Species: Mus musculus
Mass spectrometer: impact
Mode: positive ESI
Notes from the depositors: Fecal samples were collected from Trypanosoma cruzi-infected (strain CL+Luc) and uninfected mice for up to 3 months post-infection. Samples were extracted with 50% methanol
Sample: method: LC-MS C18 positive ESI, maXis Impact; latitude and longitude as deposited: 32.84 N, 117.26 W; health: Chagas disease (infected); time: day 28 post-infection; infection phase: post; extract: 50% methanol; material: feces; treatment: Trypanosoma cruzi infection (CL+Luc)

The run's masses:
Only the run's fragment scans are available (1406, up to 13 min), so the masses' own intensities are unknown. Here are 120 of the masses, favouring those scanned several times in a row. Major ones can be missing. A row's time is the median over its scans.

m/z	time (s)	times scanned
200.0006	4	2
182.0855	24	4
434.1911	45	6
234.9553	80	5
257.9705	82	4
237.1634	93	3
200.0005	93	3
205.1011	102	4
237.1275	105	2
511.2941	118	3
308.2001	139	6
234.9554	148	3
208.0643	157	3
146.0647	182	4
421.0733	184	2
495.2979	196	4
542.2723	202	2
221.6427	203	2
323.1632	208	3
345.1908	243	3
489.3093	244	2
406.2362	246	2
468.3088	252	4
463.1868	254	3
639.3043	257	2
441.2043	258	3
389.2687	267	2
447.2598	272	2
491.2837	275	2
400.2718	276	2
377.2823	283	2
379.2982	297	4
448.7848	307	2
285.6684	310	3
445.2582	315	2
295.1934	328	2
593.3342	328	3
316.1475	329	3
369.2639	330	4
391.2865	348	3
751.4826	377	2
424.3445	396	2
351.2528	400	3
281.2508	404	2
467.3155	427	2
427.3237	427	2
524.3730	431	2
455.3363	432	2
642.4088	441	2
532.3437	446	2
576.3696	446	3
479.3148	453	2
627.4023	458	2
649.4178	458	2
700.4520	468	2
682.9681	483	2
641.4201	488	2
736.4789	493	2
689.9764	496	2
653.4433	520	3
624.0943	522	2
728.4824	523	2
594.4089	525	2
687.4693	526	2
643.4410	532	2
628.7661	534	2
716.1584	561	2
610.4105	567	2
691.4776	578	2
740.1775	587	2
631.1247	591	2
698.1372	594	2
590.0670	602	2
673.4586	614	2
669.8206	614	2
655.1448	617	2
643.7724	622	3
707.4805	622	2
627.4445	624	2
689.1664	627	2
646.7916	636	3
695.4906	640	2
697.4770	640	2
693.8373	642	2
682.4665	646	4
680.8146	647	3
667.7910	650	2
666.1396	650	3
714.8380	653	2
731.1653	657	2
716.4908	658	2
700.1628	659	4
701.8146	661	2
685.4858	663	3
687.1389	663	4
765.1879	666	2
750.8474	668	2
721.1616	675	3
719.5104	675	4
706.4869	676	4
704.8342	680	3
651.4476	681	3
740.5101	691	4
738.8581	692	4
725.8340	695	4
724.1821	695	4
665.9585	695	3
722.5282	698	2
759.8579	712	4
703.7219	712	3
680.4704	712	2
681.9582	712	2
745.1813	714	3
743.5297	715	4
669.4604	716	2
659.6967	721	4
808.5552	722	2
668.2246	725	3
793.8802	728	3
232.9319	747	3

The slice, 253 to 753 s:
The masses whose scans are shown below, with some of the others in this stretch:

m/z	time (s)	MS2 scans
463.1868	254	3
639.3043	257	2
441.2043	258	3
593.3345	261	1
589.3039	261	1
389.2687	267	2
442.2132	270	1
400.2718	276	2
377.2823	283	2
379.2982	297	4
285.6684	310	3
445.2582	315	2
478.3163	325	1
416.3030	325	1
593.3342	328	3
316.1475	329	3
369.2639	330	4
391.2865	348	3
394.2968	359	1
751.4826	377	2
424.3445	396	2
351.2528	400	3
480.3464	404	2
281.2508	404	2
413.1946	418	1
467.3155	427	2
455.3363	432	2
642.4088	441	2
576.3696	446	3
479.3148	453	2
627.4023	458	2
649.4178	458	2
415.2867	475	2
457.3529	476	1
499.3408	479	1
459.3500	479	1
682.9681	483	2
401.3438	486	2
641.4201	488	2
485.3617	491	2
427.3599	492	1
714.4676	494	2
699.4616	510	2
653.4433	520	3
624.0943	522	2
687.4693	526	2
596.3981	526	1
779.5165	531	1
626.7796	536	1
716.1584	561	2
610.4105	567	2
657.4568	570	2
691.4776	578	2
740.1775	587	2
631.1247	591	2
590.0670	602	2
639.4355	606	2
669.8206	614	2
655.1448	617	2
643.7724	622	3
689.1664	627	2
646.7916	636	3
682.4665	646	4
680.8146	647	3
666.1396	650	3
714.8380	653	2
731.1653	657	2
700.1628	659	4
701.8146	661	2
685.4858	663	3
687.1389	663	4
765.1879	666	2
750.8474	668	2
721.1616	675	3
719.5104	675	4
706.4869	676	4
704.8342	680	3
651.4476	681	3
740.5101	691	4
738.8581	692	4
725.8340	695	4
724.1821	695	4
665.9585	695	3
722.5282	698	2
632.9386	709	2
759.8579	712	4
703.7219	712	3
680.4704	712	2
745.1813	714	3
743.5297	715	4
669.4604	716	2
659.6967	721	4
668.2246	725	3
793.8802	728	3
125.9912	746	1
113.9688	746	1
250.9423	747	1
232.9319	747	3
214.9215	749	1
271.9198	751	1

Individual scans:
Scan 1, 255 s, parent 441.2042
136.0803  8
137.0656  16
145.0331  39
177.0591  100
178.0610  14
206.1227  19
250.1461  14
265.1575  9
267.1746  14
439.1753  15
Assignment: Tentatively Diferuloyl putrescine, COc1cc(C=CC(=O)NCCCCNC(=O)C=Cc2ccc(O)c(OC)c2)ccc1O or a related isomer (C24H28N2O6, [M+H]+). Estimated probability 0.60.
Possible structures for C24H28N2O6 [M+H]+ (probability):
0.47 Diferuloyl putrescine, COc1cc(C=CC(=O)NCCCCNC(=O)C=Cc2ccc(O)c(OC)c2)ccc1O
0.03 COc1cc(C=CC(=O)N(CCCCN)C(=O)C=Cc2ccc(O)c(OC)c2)ccc1O
0.50 something else
Annotated peaks:
m/z 250.1461 C14H20NO3+
m/z 265.1575 C14H21N2O3+
m/z 267.1746 C19H23O+

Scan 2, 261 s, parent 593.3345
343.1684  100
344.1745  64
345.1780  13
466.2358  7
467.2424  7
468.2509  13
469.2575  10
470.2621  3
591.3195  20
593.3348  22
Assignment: C33H45N4O6+; most likely C33H44N4O6 as [M+H]+. No structure assigned. Estimated probability 0.88.
Possible structures for C33H44N4O6 [M+H]+ (probability):
0.12 CCC1=C(C)C(=O)NC1CC1=NC(=Cc2[nH]c(CC3NC(=O)C(CC)C3C)c(C)c2CCC(=O)O)C(CCC(=O)O)=C1C (in silico)
0.04 CCC=C(C)C(Cc1[nH]c(C=C2N=C(CC3NC(=O)C(C)=C3CC)C(C)=C2CCC(=O)O)c(CCC(=O)O)c1C)NC=O
0.84 something else
Annotated peaks:
m/z 466.2358 C26H32N3O5+
m/z 467.2424 C28H35O6+
m/z 468.2509 C26H34N3O5+
m/z 469.2575 C28H37O6+
m/z 593.3348 precursor

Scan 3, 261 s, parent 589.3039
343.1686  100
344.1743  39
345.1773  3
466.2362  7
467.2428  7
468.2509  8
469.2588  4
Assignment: Tentatively C=CC1=C(C)C(CC2=NC(=Cc3[nH]c(CC4NC(=O)C(C)=C4CC)c(C)c3CCC(=O)O)C(CCC(=O)O)=C2C)NC1=O (C33H40N4O6, [M+H]+). Estimated probability 0.55.
Possible structures for C33H40N4O6 [M+H]+ (probability):
0.55 C=CC1=C(C)C(CC2=NC(=Cc3[nH]c(CC4NC(=O)C(C)=C4CC)c(C)c3CCC(=O)O)C(CCC(=O)O)=C2C)NC1=O
0.45 something else
Annotated peaks:
m/z 468.2509 C26H34N3O5+

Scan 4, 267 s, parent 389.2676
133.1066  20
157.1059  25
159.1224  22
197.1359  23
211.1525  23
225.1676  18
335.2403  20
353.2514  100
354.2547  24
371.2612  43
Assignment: C24H37O4+; most likely C24H36O4 as [M+H]+. No structure assigned. Much of the strong signal is not assigned to this ion.

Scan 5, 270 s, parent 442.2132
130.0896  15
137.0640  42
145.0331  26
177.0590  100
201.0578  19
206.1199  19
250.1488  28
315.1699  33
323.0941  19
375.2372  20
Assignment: Formula: undetermined. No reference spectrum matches.

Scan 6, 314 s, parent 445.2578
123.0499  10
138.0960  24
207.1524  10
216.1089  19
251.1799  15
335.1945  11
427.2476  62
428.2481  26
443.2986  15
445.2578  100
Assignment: Best ion formula, uncertain: C26H37O6+. This scan alone may not settle the call.

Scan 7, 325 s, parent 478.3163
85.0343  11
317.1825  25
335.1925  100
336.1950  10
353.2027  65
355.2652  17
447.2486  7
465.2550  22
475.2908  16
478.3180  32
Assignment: Best ion formula, uncertain: C25H45NNaO6+. This ion alone may not settle the call. Much of the strong signal is not assigned to this ion.

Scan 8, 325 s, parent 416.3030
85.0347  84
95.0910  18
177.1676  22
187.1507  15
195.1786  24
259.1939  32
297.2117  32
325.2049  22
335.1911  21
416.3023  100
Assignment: Best ion formula, uncertain: C22H42NO6+. This spectrum alone may not be enough to confirm it. Much of the strong signal is not assigned to this ion.

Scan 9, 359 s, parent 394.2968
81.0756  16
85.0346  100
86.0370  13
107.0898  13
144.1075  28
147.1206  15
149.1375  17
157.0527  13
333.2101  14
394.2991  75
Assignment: Ion formula C23H40NO4+; adduct and structure open. This scan alone may not settle the call. Much of the strong signal is not assigned to this ion.

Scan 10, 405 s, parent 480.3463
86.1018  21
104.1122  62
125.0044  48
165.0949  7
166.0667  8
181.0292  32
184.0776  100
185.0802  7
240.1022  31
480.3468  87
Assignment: Ion formula C24H51NO6P+; adduct and structure open.

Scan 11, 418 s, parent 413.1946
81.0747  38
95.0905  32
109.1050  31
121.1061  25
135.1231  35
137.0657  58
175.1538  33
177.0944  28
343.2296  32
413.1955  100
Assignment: Best ion formula, uncertain: C22H30NaO6+. Much of the strong signal is not assigned to this ion.

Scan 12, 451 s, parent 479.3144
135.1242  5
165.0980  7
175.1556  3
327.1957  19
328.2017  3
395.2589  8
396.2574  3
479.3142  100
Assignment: C29H44NaO4+; most likely C29H44O4 as [M+Na]+. No structure assigned. Estimated probability 0.76.
Possible structures for C29H44O4 [M+Na]+ (probability):
0.08 CC(C)=CC(O)C(O)C(C)=CCCC(C)=CCCC1(C)CCc2c(C)c(O)c(C)c(C)c2O1 (in silico)
0.04 CC(=CCCC(C)=CCCC1(C)CCc2c(C)c(O)c(C)c(C)c2O1)CCC=C(CO)CO
0.88 something else

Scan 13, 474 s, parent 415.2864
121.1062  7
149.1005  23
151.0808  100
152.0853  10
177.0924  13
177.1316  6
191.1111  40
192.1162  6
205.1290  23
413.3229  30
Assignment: Best ion formula, uncertain: C26H39O4+. Much of the strong signal is not assigned to this ion.

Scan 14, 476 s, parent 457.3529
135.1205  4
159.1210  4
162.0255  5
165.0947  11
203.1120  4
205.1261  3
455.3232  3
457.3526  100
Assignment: Best ion formula, uncertain: C26H49O6+. This scan alone may not settle the call.

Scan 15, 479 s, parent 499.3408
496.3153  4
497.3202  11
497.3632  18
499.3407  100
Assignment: Best ion formula, uncertain: C29H48NaO5+. This scan alone may not settle the call.

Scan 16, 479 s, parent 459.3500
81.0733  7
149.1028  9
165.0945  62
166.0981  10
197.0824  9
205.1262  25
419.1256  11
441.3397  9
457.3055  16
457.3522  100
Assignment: Best ion formula, uncertain: C29H47O4+. This scan alone may not settle the call. Much of the strong signal is not assigned to this ion.

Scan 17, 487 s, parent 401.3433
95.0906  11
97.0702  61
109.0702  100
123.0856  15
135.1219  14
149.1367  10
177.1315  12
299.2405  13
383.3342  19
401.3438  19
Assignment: C27H45O2+; most likely C27H44O2 as [M+H]+. No structure assigned. Much of the strong signal is not assigned to this ion.

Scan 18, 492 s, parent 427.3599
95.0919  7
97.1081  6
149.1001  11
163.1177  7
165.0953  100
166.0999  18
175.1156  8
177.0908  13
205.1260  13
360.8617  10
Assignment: Best ion formula, uncertain: C29H47O2+. This scan alone may not settle the call. Much of the strong signal is not assigned to this ion.

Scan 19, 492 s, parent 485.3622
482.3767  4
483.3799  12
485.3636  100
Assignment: Ion formula C29H50NaO4+; adduct and structure open. This ion alone may not settle the call.

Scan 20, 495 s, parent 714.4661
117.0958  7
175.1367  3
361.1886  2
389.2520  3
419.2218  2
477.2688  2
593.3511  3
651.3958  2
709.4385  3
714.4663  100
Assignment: Formula: undetermined. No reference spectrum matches.

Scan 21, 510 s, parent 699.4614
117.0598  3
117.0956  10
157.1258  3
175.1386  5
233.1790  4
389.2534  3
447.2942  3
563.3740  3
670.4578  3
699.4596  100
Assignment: Formula: undetermined. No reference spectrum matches.

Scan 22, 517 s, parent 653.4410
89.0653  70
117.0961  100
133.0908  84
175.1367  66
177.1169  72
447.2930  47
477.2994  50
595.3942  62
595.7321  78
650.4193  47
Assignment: Formula: undetermined. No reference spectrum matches.

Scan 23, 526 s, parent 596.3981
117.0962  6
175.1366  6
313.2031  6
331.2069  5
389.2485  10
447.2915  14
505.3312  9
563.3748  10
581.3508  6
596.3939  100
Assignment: Mass differences fit C3H9NO2 to 505.3312. Formula: undetermined. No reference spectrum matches.

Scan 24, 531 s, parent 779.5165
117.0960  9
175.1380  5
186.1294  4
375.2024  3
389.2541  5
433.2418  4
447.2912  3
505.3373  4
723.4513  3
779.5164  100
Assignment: Mass differences fit C4H8 to 723.4513. Formula: undetermined. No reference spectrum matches.

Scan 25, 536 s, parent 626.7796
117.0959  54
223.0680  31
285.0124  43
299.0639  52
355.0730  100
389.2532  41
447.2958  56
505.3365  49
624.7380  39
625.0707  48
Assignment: Reads as siloxane background ion. Estimated probability 0.95.

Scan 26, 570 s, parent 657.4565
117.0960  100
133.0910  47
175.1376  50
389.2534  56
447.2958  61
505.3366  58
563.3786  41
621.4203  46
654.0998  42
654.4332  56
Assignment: Best ion formula, uncertain: C34H66NaO10+. This spectrum alone may not be enough to confirm it. Much of the strong signal is not assigned to this ion.

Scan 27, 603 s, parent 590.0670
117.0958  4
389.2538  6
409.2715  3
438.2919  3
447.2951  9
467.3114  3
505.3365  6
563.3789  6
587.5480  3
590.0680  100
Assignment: Reads as inorganic or metal-containing ion. This scan alone may not settle the call. Estimated probability 0.77.

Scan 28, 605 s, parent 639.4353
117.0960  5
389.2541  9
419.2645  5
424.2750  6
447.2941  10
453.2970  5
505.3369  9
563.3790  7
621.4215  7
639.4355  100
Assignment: Mass differences fit H2O to 621.4215. Candidate ion formulas, none certain: C33H59N4O8+ 0.20. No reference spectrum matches.

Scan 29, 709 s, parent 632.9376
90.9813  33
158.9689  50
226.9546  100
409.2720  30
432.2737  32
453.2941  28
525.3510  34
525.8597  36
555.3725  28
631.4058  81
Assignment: Reads as inorganic or metal-containing ion. This scan alone may not settle the call. Estimated probability 0.78.

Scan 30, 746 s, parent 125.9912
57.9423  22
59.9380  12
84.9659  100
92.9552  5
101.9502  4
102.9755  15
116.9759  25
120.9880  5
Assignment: Reads as inorganic or metal-containing ion. Estimated probability 0.80.

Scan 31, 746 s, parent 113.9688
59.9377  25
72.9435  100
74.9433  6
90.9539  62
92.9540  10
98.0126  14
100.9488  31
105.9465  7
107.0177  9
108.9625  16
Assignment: Reads as inorganic or metal-containing ion. Estimated probability 0.80.

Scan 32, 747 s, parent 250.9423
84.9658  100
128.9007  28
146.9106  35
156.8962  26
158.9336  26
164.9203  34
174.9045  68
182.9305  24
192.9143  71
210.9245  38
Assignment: Reads as inorganic or metal-containing ion. Estimated probability 0.80.

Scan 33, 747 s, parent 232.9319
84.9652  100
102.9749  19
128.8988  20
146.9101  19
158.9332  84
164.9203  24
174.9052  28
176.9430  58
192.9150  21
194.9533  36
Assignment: Reads as inorganic or metal-containing ion. Estimated probability 0.80.

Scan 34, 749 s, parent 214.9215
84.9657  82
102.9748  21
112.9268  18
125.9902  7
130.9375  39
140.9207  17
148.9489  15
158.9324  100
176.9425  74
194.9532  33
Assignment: Reads as inorganic or metal-containing ion. Estimated probability 0.80.

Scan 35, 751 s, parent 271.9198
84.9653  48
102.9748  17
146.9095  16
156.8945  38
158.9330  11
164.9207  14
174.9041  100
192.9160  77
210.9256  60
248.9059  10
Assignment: Reads as inorganic or metal-containing ion. Estimated probability 0.80.

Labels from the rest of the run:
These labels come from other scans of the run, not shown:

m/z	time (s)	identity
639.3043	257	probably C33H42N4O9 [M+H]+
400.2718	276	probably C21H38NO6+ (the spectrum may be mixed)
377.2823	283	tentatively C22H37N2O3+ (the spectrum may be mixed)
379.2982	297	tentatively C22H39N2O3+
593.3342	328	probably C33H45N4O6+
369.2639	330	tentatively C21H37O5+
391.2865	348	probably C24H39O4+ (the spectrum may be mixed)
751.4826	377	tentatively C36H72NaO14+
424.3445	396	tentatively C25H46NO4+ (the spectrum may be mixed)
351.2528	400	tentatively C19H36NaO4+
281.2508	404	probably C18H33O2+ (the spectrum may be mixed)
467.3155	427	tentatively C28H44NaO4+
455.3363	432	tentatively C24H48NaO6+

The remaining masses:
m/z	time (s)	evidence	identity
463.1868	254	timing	probably [M+Na]+ of the molecule that gives 441.2043 (tentatively Diferuloyl putrescine or an isomer)
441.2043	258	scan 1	tentatively Diferuloyl putrescine or an isomer, C24H28N2O6 [M+H]+
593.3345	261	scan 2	probably C33H44N4O6 [M+H]+
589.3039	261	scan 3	tentatively C=CC1=C(C)C(CC2=NC(=Cc3[nH]c(CC4NC(=O)C(C)=C4CC)c(C)c3CCC(=O)O)C(CCC(=O)O)=C2C)NC1=O, C33H40N4O6 [M+H]+
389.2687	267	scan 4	probably C24H36O4 [M+H]+ (the spectrum may be mixed)
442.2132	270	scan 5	unlabelled
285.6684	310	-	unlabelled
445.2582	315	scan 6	tentatively C26H37O6+
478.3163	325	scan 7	tentatively C25H45NNaO6+ (the spectrum may be mixed)
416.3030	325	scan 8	tentatively C22H42NO6+ (the spectrum may be mixed)
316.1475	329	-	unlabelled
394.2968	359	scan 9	probably C23H40NO4+ (the spectrum may be mixed)
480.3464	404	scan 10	probably C24H51NO6P+
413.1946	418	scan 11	tentatively C22H30NaO6+ (the spectrum may be mixed)
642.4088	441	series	probably an ethoxylated polymer, one of a series with steps of C2H4O
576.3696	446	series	probably an ethoxylated polymer, one of a series with steps of C2H4O
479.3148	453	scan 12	probably C29H44O4 [M+Na]+
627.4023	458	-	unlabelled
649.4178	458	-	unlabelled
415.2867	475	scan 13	tentatively C26H39O4+ (the spectrum may be mixed)
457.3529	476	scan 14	tentatively C26H49O6+
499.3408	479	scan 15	tentatively C29H48NaO5+
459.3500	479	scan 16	tentatively C29H47O4+ (the spectrum may be mixed)
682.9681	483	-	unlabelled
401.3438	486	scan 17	probably C27H44O2 [M+H]+ (the spectrum may be mixed)
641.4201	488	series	probably an ethoxylated polymer, one of a series with steps of C2H4O
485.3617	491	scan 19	probably C29H50NaO4+
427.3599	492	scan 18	tentatively C29H47O2+ (the spectrum may be mixed)
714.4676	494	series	probably an ethoxylated polymer, one of a series with steps of C2H4O
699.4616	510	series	probably an ethoxylated polymer, one of a series with steps of C2H4O
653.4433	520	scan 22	unlabelled
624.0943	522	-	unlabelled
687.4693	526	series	probably an ethoxylated polymer, one of a series with steps of C2H4O
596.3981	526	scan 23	unlabelled
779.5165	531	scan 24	unlabelled
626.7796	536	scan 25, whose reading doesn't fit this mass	unlabelled
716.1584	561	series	probably an ethoxylated polymer, one of a series with steps of C2H4O
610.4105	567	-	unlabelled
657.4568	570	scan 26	tentatively C34H66NaO10+ (the spectrum may be mixed), in a PEG-type series, so probably a contaminant
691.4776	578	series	probably an ethoxylated polymer, one of a series with steps of C2H4O
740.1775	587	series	probably an ethoxylated polymer, one of a series with steps of C2H4O
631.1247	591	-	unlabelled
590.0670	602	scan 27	probably an inorganic or metal-containing ion
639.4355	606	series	probably an ethoxylated polymer, one of a series with steps of C2H4O
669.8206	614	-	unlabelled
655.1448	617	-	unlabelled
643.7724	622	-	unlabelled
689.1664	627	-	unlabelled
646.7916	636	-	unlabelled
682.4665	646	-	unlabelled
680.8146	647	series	probably an ethoxylated polymer, one of a series with steps of C2H4O
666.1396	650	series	probably an ethoxylated polymer, one of a series with steps of C2H4O
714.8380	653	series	probably an ethoxylated polymer, one of a series with steps of C2H4O
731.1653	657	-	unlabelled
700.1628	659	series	probably an ethoxylated polymer, one of a series with steps of C2H4O
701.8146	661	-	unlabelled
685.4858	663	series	probably an ethoxylated polymer, one of a series with steps of C2H4O
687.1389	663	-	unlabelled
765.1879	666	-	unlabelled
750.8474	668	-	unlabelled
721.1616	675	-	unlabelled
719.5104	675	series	probably an ethoxylated polymer, one of a series with steps of C2H4O
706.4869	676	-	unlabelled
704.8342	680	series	probably an ethoxylated polymer, one of a series with steps of C2H4O
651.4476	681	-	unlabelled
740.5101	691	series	probably an ethoxylated polymer, one of a series with steps of C2H4O
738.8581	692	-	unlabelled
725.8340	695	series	probably an ethoxylated polymer, one of a series with steps of C2H4O
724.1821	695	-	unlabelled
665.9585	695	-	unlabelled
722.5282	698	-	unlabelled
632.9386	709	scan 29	probably an inorganic or metal-containing ion
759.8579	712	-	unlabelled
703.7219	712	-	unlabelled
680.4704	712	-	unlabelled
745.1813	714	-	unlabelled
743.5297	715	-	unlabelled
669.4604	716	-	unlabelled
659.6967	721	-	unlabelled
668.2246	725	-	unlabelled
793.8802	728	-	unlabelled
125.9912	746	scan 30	probably an inorganic or metal-containing ion
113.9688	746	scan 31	probably an inorganic or metal-containing ion
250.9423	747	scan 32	probably an inorganic or metal-containing ion
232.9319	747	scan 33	probably an inorganic or metal-containing ion
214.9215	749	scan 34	probably an inorganic or metal-containing ion
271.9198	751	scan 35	probably an inorganic or metal-containing ion

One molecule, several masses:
- At 258 s, 2 masses probably come from one molecule, tentatively Diferuloyl putrescine or an isomer (C24H28N2O6): 441.2043 [M+H]+ and 463.1868 [M+Na]+.